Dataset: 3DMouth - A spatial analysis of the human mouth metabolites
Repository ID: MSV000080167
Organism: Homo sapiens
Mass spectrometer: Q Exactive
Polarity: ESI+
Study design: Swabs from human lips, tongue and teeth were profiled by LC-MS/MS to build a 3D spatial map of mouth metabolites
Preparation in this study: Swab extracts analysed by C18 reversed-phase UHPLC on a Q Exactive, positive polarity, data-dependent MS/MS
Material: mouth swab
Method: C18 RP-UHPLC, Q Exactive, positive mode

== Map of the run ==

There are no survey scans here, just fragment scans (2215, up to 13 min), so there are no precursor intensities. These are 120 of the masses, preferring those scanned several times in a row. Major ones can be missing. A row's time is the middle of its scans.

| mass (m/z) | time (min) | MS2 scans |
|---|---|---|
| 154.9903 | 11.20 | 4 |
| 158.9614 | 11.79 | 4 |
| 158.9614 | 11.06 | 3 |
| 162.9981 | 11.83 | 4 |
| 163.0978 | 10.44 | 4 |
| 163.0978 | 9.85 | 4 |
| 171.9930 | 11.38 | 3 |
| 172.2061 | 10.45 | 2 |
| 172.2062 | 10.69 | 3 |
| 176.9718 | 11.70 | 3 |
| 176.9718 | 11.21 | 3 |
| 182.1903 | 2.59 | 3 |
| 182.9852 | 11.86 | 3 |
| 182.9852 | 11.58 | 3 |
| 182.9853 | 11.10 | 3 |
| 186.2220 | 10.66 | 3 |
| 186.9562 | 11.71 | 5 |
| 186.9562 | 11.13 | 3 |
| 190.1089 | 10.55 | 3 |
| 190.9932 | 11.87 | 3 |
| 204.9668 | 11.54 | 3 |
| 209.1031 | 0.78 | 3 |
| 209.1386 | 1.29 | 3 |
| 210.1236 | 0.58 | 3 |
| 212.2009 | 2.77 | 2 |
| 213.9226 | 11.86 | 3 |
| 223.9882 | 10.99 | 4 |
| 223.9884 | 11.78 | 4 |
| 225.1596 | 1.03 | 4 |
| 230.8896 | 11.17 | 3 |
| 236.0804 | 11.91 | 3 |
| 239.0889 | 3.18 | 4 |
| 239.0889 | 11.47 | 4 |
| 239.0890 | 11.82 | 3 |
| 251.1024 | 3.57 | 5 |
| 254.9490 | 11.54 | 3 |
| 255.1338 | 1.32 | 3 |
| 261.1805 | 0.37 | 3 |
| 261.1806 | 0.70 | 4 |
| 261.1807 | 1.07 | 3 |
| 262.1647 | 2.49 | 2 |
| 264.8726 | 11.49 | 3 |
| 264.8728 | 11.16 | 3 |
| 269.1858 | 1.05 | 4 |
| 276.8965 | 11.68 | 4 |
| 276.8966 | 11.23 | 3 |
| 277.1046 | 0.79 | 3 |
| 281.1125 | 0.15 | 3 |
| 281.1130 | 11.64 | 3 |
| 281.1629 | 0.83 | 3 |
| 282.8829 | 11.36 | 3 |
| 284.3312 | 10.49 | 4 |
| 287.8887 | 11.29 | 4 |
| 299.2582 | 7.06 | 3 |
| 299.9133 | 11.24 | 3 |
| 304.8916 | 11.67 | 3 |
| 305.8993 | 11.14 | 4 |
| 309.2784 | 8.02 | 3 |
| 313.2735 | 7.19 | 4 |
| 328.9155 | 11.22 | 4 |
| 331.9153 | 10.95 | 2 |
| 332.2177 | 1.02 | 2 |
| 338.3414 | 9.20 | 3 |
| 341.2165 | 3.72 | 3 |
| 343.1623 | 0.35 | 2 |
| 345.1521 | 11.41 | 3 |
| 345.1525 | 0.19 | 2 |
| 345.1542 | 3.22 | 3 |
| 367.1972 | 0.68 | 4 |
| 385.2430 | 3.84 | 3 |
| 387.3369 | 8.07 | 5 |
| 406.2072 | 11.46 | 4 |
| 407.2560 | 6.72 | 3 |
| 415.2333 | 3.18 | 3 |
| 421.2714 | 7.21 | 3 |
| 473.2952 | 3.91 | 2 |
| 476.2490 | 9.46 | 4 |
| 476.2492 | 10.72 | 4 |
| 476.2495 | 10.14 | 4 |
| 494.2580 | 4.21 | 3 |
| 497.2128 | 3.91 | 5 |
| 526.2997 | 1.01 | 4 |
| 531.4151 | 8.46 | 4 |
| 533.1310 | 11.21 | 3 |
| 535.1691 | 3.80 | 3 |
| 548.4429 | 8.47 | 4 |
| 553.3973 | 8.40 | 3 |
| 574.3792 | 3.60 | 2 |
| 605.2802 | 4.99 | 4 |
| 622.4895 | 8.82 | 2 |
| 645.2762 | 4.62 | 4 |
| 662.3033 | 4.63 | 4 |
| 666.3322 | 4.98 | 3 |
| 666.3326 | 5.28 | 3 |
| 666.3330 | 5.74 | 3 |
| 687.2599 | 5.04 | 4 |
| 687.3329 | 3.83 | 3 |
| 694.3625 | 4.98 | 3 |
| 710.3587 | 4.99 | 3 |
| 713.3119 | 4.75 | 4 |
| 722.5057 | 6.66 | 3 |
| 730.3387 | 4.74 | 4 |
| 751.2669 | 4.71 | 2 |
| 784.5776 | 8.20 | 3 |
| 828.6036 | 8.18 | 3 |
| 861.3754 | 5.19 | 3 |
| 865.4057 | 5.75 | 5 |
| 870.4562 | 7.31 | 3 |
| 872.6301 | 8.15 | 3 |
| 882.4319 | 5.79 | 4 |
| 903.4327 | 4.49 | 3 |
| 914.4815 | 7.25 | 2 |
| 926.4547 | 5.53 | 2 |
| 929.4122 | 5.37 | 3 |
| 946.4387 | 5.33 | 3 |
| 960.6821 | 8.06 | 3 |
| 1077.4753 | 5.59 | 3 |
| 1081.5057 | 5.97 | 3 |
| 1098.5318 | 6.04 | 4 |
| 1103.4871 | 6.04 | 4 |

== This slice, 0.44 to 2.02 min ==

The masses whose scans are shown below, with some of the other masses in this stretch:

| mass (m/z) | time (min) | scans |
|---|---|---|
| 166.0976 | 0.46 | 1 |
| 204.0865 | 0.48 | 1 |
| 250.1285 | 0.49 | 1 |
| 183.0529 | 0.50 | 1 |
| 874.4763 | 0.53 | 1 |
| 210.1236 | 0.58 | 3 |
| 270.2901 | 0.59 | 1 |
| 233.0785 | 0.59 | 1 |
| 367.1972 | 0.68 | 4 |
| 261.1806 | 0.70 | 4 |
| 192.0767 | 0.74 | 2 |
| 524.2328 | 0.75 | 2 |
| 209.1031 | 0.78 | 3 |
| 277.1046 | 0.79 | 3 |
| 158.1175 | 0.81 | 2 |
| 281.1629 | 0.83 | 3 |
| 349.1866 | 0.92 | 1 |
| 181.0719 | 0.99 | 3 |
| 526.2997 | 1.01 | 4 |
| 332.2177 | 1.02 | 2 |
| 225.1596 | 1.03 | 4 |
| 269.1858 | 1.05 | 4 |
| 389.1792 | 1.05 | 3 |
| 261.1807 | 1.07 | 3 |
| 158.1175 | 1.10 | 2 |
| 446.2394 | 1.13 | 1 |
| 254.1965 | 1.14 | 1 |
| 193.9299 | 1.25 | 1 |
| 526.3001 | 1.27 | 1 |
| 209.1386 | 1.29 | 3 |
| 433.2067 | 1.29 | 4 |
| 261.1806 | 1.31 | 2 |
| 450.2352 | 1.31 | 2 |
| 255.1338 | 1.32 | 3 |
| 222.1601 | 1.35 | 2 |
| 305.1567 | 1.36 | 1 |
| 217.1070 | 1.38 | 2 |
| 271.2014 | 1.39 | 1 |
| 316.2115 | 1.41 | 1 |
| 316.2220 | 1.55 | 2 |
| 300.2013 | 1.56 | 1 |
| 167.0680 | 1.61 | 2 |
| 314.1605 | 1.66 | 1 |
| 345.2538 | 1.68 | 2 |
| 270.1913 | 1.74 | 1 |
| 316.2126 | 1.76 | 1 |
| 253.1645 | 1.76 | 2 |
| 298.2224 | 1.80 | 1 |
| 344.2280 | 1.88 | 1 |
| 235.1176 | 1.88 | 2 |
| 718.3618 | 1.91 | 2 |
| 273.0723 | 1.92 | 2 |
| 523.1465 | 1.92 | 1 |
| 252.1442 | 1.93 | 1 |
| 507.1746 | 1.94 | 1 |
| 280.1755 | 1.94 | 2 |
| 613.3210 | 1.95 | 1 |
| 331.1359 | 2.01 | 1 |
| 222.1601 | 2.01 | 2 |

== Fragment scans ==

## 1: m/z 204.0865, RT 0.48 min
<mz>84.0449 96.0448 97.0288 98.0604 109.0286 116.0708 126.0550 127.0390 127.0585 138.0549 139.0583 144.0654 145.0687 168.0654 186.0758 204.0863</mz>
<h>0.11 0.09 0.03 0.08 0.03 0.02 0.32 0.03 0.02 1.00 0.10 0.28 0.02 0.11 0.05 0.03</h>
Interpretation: The ion is C8H14NO5+. Class: Organooxygen compounds.
Peak formulas, by exact mass: m/z 84.0449 C4H6NO+; m/z 96.0448 C5H6NO+; m/z 98.0604 C5H8NO+; m/z 126.0550 C6H8NO2+ (C2H6O3 lost); m/z 138.0549 C7H8NO2+; m/z 144.0654 C6H10NO3+ (C2H4O2 lost); m/z 168.0654 C8H10NO3+ (2 H2O lost); m/z 186.0758 C8H12NO4+ (H2O lost); m/z 204.0863 C8H14NO5+ (precursor)

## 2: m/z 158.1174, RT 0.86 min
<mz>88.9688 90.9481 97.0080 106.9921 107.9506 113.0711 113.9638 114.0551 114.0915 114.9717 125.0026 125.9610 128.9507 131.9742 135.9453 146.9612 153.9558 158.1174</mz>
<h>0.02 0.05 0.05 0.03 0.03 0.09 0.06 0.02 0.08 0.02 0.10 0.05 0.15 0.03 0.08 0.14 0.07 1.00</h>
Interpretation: Ion formula probably C8H16NO2+. A better scan would help confirm this.

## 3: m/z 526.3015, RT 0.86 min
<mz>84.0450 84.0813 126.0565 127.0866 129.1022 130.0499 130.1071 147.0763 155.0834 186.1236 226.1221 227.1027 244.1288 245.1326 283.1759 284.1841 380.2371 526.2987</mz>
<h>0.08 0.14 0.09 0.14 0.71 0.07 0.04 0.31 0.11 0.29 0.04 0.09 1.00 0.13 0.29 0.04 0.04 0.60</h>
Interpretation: Likely formula C23H39N7O7 ([M+H]+, ion C23H40N7O7+). Class: Polypeptides.
Peak formulas, by exact mass: m/z 84.0450 C4H6NO+; m/z 84.0813 C5H10N+; m/z 127.0866 C6H11N2O+; m/z 129.1022 C6H13N2O+; m/z 130.0499 C5H8NO3+; m/z 147.0763 C5H11N2O3+; m/z 186.1236 C8H16N3O2+; m/z 227.1027 C10H15N2O4+; m/z 244.1288 C10H18N3O4+; m/z 526.2987 C23H40N7O7+ (precursor)

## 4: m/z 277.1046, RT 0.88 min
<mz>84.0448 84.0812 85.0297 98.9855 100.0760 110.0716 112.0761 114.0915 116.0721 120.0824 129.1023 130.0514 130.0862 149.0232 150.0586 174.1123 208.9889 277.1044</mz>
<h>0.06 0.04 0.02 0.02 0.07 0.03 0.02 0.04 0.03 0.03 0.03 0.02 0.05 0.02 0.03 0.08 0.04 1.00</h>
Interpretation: Fragments with one fitting formula: 112.0761 C6H10NO+, 100.0760 C5H10NO+, 84.0812 C5H10N+, 84.0448 C4H6NO+. Often a marker: 84.0812 (lysine or pipecolate immonium), 84.0448 (glutamate or glutamine fragment); isomers are possible.

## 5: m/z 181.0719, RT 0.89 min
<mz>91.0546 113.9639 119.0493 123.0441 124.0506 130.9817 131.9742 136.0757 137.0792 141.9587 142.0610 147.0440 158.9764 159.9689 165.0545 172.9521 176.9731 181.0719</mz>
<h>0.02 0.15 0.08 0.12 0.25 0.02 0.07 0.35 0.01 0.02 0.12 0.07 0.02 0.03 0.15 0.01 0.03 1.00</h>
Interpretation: Likely formula C7H8N4O2 ([M+H]+, ion C7H9N4O2+).
Ranked candidates for C7H8N4O2 [M+H]+: Theophylline, Cn1c(=O)c2[nH]cnc2n(C)c1=O, p=36%; Paraxanthine, Cn1c(O)nc2ncn(C)c2c1=O, p=12%; none of these, p=52%
Peak formulas, by exact mass: m/z 124.0506 C5H6N3O+ (C2H3NO lost); m/z 136.0757 C6H8N4+•; m/z 142.0610 C5H8N3O2+ (C2HN lost); m/z 147.0440 C7H5N3O+•; m/z 165.0545 C7H7N3O2+•; m/z 181.0719 C7H9N4O2+ (precursor)

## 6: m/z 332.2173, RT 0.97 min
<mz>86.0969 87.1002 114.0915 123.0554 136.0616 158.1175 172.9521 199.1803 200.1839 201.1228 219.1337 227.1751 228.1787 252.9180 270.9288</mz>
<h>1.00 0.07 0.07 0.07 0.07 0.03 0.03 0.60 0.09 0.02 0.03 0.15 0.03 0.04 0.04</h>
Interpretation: Likely formula C15H29N3O5 ([M+H]+, ion C15H30N3O5+). Class: Polypeptides.
Peak formulas, by exact mass: m/z 86.0969 C5H12N+; m/z 114.0915 C6H12NO+; m/z 123.0554 C6H7N2O+; m/z 136.0616 C4H10NO4+; m/z 199.1803 C11H23N2O+; m/z 227.1751 C12H23N2O2+

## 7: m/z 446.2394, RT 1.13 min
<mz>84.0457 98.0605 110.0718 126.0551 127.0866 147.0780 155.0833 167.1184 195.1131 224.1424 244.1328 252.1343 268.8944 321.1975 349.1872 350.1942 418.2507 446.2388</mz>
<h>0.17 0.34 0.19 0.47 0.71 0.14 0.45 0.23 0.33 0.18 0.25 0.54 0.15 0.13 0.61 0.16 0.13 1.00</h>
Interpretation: Likely formula C22H31N5O5 ([M+H]+, ion C22H32N5O5+).
Ranked candidates: O=C1NCC(=O)N2CCCC2C(=O)N2CCCC2C(=O)N2CCCC2C(=O)N2CCCC12 as [M+H]+ (in silico), p=9%; NCC(=O)N1CCCC1C(=O)N1CCCC1C(=O)N1CCCC1C(=O)N1CCCC1C(=O)O as [M+H-H2O]+, p=5%; none of these, p=86%
Peak formulas, by exact mass: m/z 98.0605 C5H8NO+; m/z 110.0718 C5H8N3+; m/z 126.0551 C6H8NO2+; m/z 127.0866 C6H11N2O+; m/z 167.1184 C9H15N2O+; m/z 195.1131 C10H15N2O2+; m/z 224.1424 C13H20O3+•; m/z 252.1343 C12H18N3O3+; m/z 321.1975 C21H25N2O+; m/z 349.1872 C17H25N4O4+ (C5H7NO lost); m/z 350.1942 C17H26N4O4+•; m/z 446.2388 C22H32N5O5+ (precursor)

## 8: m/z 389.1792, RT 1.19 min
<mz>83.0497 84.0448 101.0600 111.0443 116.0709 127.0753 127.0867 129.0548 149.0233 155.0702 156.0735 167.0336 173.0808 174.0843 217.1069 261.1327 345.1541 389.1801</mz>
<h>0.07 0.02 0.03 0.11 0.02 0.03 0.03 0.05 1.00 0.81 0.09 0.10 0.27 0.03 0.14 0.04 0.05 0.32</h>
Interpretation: [M+H]+ of C18H28O9; best candidate, uncertain: 1,4,7,14,17-pentaoxacyclotricosane-8,13,18,23-tetrone, O=C1CCCCC(=O)OCCOC(=O)CCCCC(=O)OCCOCCO1.
Ranked candidates for C18H28O9 [M+H]+: 1,4,7,14,17-pentaoxacyclotricosane-8,13,18,23-tetrone, O=C1CCCCC(=O)OCCOC(=O)CCCCC(=O)OCCOCCO1, p=64%; none of these, p=36%
Peak formulas, by exact mass: m/z 83.0497 C5H7O+; m/z 111.0443 C6H7O2+; m/z 129.0548 C6H9O3+; m/z 149.0233 C8H5O3+; m/z 167.0336 C8H7O4+; m/z 217.1069 C10H17O5+; m/z 345.1541 C16H25O8+ (C2H4O lost); m/z 389.1801 C18H29O9+ (precursor)

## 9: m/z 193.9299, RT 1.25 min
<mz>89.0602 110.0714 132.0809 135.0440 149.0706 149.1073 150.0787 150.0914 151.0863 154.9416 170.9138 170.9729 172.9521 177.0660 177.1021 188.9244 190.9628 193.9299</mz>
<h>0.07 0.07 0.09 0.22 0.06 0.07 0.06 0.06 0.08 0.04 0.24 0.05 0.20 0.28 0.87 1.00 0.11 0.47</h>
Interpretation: Unknown.

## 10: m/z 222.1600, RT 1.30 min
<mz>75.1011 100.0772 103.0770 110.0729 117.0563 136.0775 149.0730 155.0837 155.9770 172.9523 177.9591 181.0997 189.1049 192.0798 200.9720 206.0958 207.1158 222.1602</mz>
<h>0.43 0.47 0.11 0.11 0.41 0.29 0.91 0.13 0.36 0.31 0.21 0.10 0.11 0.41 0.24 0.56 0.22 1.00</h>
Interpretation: The ion is C12H20N3O+. A better scan would help confirm this. Much of the strong signal is not assigned to this ion.

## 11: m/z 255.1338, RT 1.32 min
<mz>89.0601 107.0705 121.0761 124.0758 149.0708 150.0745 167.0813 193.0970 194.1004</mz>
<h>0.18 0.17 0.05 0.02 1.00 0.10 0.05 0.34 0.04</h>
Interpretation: [M+H]+ of C12H18N2O4; a weak lead is Cc1ccc(NC(=O)OCCOCCO)cc1N or something close to it. Class: Benzene and substituted derivatives.
Ranked candidates for C12H18N2O4 [M+H]+: Cc1ccc(NC(=O)OCCOCCO)cc1N, p=39%; Cc1ccc(N)cc1NC(=O)OCCOCCO, p=21%; Cc1c(N)cccc1NC(=O)OCCOCCO, p=15%; none of these, p=25%
Peak formulas, by exact mass: m/z 89.0601 C4H9O2+; m/z 107.0705 C4H11O3+; m/z 121.0761 C7H9N2+; m/z 149.0708 C8H9N2O+; m/z 167.0813 C8H11N2O2+ (C4H8O2 lost); m/z 193.0970 C10H13N2O2+ (C2H6O2 lost)

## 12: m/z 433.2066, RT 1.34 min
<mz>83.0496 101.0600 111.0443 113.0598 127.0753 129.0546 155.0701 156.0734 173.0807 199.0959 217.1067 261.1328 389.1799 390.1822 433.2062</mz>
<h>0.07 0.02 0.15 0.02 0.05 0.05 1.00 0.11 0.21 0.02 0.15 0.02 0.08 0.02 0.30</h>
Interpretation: [M+H]+ of C20H32O10; best candidate, uncertain: 1,4,7,14,17,20-hexaoxacyclohexacosane-8,13,21,26-tetrone, O=C1CCCCC(=O)OCCOCCOC(=O)CCCCC(=O)OCCOCCO1. Class: Carboxylic acids and derivatives.
Ranked candidates for C20H32O10 [M+H]+: 1,4,7,14,17,20-hexaoxacyclohexacosane-8,13,21,26-tetrone, O=C1CCCCC(=O)OCCOCCOC(=O)CCCCC(=O)OCCOCCO1, p=67%; none of these, p=33%
Peak formulas, by exact mass: m/z 83.0496 C5H7O+; m/z 111.0443 C6H7O2+; m/z 127.0753 C7H11O2+; m/z 129.0546 C6H9O3+; m/z 217.1067 C10H17O5+; m/z 389.1799 C18H29O9+ (C2H4O lost); m/z 433.2062 C20H33O10+ (precursor)

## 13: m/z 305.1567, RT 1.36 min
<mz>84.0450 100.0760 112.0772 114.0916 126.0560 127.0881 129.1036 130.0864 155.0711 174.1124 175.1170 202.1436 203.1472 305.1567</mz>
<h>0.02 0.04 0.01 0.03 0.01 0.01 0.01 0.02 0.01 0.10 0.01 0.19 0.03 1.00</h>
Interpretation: Ion formula probably C12H26NaO7+. A better scan would help confirm this.

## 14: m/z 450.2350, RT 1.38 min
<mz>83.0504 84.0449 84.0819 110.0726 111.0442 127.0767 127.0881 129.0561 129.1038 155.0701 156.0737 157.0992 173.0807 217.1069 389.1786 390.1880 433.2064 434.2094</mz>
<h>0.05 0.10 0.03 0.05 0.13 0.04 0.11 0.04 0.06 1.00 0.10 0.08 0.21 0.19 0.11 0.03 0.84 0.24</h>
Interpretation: [M+NH4]+ of C20H32O10, probably 1,4,7,14,17,20-hexaoxacyclohexacosane-8,13,21,26-tetrone, O=C1CCCCC(=O)OCCOCCOC(=O)CCCCC(=O)OCCOCCO1. Class: Carboxylic acids and derivatives.
Ranked candidates for C20H32O10 [M+NH4]+: 1,4,7,14,17,20-hexaoxacyclohexacosane-8,13,21,26-tetrone, O=C1CCCCC(=O)OCCOCCOC(=O)CCCCC(=O)OCCOCCO1, p=73%; none of these, p=27%
Peak formulas, by exact mass: m/z 111.0442 C6H7O2+; m/z 217.1069 C10H17O5+; m/z 433.2064 C20H33O10+ (NH3 lost)

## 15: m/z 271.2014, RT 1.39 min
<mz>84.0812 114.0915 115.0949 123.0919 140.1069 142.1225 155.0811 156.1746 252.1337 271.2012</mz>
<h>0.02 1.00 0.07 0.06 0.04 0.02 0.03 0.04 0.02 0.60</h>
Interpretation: Ion formula probably C14H27N2O3+. This ion alone may not settle the call.
Peak formulas, by exact mass: m/z 114.0915 C6H12NO+; m/z 123.0919 C7H11N2+; m/z 140.1069 C8H14NO+; m/z 156.1746 C10H22N+; m/z 271.2012 C14H27N2O3+ (precursor)

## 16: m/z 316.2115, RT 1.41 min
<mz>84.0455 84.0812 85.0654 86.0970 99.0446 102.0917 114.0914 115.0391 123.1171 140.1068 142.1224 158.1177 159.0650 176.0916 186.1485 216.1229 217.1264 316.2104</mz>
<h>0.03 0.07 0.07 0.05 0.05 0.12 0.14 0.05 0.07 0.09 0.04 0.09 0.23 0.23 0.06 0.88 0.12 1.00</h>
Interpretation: Tentative formulas, best first: C16H30NO5+ 0.79. Top candidate: [M+H]+ of C16H29NO5. Assuming C16H30NO5+: fragment formulas: 216.1229 C10H18NO4+, 186.1485 C10H20NO2+, 176.0916 C7H14NO4+, 159.0650 C7H11O4+, 158.1177 C8H16NO2+, 142.1224 C8H16NO+, 140.1068 C8H14NO+, 123.1171 C9H15+, 115.0391 C5H7O3+, 114.0914 C6H12NO+, 102.0917 C5H12NO+, 99.0446 C5H7O2+, 86.0970 C5H12N+, 85.0654 C5H9O+, 84.0812 C5H10N+.

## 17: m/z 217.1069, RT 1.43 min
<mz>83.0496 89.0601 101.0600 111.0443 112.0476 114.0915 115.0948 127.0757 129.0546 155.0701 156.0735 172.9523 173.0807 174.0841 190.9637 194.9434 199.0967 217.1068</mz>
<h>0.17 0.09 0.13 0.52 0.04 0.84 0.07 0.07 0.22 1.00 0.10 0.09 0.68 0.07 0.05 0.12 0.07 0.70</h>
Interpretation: [M+H]+ of C10H16O5; best candidate, uncertain: Lactone G (AA-DEG), O=C1CCCCC(=O)OCCOCCO1.
Ranked candidates for C10H16O5 [M+H]+: Lactone G (AA-DEG), O=C1CCCCC(=O)OCCOCCO1, p=61%; none of these, p=39%
Peak formulas, by exact mass: m/z 83.0496 C5H7O+; m/z 89.0601 C4H9O2+; m/z 101.0600 C5H9O2+; m/z 111.0443 C6H7O2+; m/z 127.0757 C7H11O2+ (C3H6O3 lost); m/z 129.0546 C6H9O3+ (C4H8O2 lost); m/z 199.0967 C10H15O4+ (H2O lost); m/z 217.1068 C10H17O5+ (precursor)

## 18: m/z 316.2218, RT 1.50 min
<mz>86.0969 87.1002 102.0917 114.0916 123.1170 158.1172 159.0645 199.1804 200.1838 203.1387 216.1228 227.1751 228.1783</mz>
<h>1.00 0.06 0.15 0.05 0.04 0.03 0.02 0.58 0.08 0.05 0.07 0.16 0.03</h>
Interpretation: Likely formula C15H29N3O4 ([M+H]+, ion C15H30N3O4+).
Peak formulas, by exact mass: m/z 86.0969 C5H12N+; m/z 102.0917 C5H12NO+; m/z 114.0916 C6H12NO+; m/z 123.1170 C9H15+; m/z 199.1804 C11H23N2O+; m/z 203.1387 C9H19N2O3+; m/z 216.1228 C10H18NO4+; m/z 227.1751 C12H23N2O2+ (C3H7NO2 lost)

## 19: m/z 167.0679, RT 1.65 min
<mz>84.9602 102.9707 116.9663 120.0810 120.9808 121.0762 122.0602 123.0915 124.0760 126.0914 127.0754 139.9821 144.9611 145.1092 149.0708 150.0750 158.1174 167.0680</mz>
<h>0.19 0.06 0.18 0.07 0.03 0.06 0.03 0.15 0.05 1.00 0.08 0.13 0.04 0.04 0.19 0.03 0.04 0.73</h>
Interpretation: Fragments with one fitting formula: 121.0762 C7H9N2+.

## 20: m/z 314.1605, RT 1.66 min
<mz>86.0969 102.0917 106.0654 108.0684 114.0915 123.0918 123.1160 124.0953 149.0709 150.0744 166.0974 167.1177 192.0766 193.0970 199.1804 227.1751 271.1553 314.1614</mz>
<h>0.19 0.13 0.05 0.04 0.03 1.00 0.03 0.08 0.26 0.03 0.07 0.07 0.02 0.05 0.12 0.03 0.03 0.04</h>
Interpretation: Tentative formulas, best first: C16H20N5O2+ 0.14. Fragments with one fitting formula: 166.0974 C8H12N3O+, 123.0918 C7H11N2+, 102.0917 C5H12NO+, 86.0969 C5H12N+. Often a marker: 86.0969 (leucine or isoleucine immonium); isomers are possible.

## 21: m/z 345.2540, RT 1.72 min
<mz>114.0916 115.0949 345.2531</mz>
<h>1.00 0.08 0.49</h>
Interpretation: Ion formula probably C21H33N2O2+.
Peak formulas, by exact mass: m/z 114.0916 C6H12NO+; m/z 345.2531 C21H33N2O2+ (precursor)

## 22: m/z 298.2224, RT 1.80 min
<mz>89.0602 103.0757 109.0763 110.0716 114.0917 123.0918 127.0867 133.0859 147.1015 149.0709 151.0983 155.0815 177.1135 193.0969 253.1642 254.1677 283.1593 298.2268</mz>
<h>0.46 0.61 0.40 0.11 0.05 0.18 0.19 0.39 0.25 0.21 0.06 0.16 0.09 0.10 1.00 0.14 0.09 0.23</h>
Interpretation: Ion formula probably C13H32NO6+.
Peak formulas, by exact mass: m/z 89.0602 C4H9O2+; m/z 103.0757 C5H11O2+; m/z 133.0859 C6H13O3+; m/z 147.1015 C7H15O3+; m/z 253.1642 C11H25O6+ (C2H7N lost)

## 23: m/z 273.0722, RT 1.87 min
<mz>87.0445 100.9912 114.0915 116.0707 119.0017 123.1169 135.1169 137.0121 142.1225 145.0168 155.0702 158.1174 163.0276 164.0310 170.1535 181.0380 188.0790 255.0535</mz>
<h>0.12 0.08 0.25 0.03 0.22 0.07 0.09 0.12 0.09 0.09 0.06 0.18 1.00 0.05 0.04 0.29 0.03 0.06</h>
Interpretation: Tentative formulas, best first: C10H13N2O7+ 0.21. Fragments with one fitting formula: 87.0445 C4H7O2+.

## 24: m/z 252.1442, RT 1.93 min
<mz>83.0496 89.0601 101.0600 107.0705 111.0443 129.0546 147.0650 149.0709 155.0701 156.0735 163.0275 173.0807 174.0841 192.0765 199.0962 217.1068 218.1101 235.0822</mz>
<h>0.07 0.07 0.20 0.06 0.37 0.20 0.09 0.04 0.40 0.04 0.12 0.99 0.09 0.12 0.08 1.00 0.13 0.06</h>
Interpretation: [M+NH4]+ of C10H18O6; a weak lead is 6-[2-(2-hydroxyethoxy)ethoxy]-6-oxohexanoic acid, O=C(O)CCCCC(=O)OCCOCCO or something close to it.
Ranked candidates for C10H18O6 [M+NH4]+: 6-[2-(2-hydroxyethoxy)ethoxy]-6-oxohexanoic acid, O=C(O)CCCCC(=O)OCCOCCO, p=41%; bis(2-hydroxyethyl) hexanedioate, O=C(CCCCC(=O)OCCO)OCCO, p=22%; bis(2-hydroxyethyl) 3-methylpentanedioate, CC(CC(=O)OCCO)CC(=O)OCCO, p=4%; none of these, p=33%
Peak formulas, by exact mass: m/z 83.0496 C5H7O+; m/z 89.0601 C4H9O2+; m/z 101.0600 C5H9O2+; m/z 107.0705 C4H11O3+; m/z 111.0443 C6H7O2+; m/z 129.0546 C6H9O3+; m/z 147.0650 C6H11O4+; m/z 199.0962 C10H15O4+ (2 H2O + NH3 lost); m/z 217.1068 C10H17O5+ (H2O + NH3 lost)

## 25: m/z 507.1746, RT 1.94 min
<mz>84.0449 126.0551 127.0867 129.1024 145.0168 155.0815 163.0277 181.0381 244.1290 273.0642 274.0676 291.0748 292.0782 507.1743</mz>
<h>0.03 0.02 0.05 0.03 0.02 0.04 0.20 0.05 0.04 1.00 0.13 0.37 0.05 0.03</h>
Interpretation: Tentative formulas, best first: C19H31N4O10S+ 0.14.

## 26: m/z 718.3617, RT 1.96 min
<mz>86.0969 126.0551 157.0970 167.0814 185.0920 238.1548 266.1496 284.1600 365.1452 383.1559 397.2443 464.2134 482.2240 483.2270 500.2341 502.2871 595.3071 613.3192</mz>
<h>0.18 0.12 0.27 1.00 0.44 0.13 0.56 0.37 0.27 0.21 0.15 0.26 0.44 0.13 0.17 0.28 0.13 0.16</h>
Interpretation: Likely formula C30H51N7O13 ([M+H]+, ion C30H52N7O13+).
Peak formulas, by exact mass: m/z 86.0969 C5H12N+; m/z 126.0551 C6H8NO2+; m/z 157.0970 C7H13N2O2+; m/z 167.0814 C8H11N2O2+; m/z 185.0920 C8H13N2O3+; m/z 238.1548 C12H20N3O2+; m/z 266.1496 C13H20N3O3+; m/z 613.3192 C27H45N6O10+

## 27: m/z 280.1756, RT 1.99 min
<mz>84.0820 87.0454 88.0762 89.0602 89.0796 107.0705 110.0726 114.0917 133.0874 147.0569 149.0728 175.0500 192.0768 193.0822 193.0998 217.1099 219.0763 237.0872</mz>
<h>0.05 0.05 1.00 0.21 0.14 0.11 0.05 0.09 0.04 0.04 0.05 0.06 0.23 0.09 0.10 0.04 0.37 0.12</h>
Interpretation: Ion formula probably C12H26NO6+. A better scan would help confirm this.
Peak formulas, by exact mass: m/z 89.0602 C4H9O2+; m/z 107.0705 C4H11O3+

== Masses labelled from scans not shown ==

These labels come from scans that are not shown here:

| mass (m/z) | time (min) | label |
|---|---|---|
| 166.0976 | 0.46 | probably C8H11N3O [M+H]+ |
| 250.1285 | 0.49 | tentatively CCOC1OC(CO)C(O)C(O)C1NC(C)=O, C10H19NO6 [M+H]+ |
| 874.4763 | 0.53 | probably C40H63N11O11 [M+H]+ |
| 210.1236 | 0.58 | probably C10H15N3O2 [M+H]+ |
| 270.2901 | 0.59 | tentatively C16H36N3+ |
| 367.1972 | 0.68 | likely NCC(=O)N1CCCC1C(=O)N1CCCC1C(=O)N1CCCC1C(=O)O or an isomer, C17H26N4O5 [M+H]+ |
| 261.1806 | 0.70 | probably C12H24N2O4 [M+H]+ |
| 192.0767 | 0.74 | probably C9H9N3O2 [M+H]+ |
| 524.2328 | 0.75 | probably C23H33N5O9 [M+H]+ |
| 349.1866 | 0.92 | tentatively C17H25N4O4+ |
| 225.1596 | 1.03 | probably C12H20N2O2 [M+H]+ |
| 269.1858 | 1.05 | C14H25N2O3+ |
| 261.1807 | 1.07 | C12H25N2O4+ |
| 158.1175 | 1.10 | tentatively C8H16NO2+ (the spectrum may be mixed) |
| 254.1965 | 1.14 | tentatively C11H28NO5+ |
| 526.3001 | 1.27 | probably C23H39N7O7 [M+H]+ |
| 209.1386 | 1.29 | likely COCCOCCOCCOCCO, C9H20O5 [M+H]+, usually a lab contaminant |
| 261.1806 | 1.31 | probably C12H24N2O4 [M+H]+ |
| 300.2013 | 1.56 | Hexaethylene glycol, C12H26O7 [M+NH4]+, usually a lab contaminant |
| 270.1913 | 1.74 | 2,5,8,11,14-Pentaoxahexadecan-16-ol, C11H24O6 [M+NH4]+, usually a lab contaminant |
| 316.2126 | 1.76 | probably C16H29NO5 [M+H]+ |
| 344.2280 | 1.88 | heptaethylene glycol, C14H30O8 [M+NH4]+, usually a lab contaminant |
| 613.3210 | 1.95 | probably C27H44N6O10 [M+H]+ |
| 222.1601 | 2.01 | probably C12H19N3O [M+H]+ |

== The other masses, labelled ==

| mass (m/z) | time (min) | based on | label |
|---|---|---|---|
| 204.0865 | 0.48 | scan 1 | C8H14NO5+ |
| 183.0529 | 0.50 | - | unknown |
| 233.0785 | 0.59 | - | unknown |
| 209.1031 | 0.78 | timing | probably [M+NH4]+ of the molecule that gives 192.0767 (C9H9N3O2) |
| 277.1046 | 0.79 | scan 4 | unknown |
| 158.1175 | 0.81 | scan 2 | tentatively C8H16NO2+ |
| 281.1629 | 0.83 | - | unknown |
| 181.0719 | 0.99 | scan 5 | probably C7H8N4O2 [M+H]+ |
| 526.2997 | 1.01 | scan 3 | probably C23H39N7O7 [M+H]+ |
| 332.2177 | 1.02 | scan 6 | probably C15H29N3O5 [M+H]+ |
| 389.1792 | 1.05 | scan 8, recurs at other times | tentatively 1,4,7,14,17-pentaoxacyclotricosane-8,13,18,23-tetrone, C18H28O9 [M+H]+, usually a lab contaminant (perhaps background, or a peak's tail) |
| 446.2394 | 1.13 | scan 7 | probably C22H31N5O5 [M+H]+ |
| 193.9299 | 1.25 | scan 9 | unknown |
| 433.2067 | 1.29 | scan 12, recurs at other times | tentatively 1,4,7,14,17,20-hexaoxacyclohexacosane-8,13,21,26-tetrone, C20H32O10 [M+H]+, usually a lab contaminant (perhaps background, or a peak's tail) |
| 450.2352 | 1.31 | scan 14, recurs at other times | likely 1,4,7,14,17,20-hexaoxacyclohexacosane-8,13,21,26-tetrone, C20H32O10 [M+NH4]+, usually a lab contaminant (perhaps background, or a peak's tail) |
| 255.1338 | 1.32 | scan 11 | tentatively Cc1ccc(NC(=O)OCCOCCO)cc1N or an isomer, C12H18N2O4 [M+H]+ |
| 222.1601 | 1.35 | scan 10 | probably C12H20N3O+ (the spectrum may be mixed) |
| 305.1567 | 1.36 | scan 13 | tentatively C12H26NaO7+ |
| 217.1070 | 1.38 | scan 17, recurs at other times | tentatively Lactone G (AA-DEG), C10H16O5 [M+H]+, usually a lab contaminant (perhaps background, or a peak's tail) |
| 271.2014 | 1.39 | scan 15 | tentatively C14H27N2O3+ |
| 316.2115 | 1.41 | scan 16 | unknown |
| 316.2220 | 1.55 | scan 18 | probably C15H29N3O4 [M+H]+ |
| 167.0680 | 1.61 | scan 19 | unknown |
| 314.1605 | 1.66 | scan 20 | unknown |
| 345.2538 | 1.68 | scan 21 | tentatively C21H33N2O2+ |
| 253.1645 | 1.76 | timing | probably [M+H]+ of the molecule that gives 270.1913 (2,5,8,11,14-Pentaoxahexadecan-16-ol), usually a lab contaminant |
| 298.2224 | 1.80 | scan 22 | tentatively C13H32NO6+ |
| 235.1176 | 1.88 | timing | probably [M+H]+ of the molecule that gives 252.1442 (C10H18O6), usually a lab contaminant |
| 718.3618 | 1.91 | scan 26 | probably C30H51N7O13 [M+H]+ |
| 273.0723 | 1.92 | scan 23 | unknown |
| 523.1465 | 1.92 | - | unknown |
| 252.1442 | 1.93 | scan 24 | tentatively 6-[2-(2-hydroxyethoxy)ethoxy]-6-oxohexanoic acid or an isomer, C10H18O6 [M+NH4]+, usually a lab contaminant |
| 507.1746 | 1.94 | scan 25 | unknown |
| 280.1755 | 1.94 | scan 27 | tentatively C12H26NO6+ |
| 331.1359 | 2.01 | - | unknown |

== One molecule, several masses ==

- At 0.74 min, 2 masses probably come from one molecule, C9H9N3O2: 192.0767 [M+H]+ and 209.1031 [M+NH4]+.
- At 1.74 min, 2 masses probably come from one molecule, 2,5,8,11,14-Pentaoxahexadecan-16-ol (C11H24O6), usually a lab contaminant: 270.1913 [M+NH4]+ and 253.1645 [M+H]+.
- At 1.93 min, 2 masses probably come from one molecule, tentatively 6-[2-(2-hydroxyethoxy)ethoxy]-6-oxohexanoic acid or an isomer (C10H18O6), usually a lab contaminant: 252.1442 [M+NH4]+ and 235.1176 [M+H]+.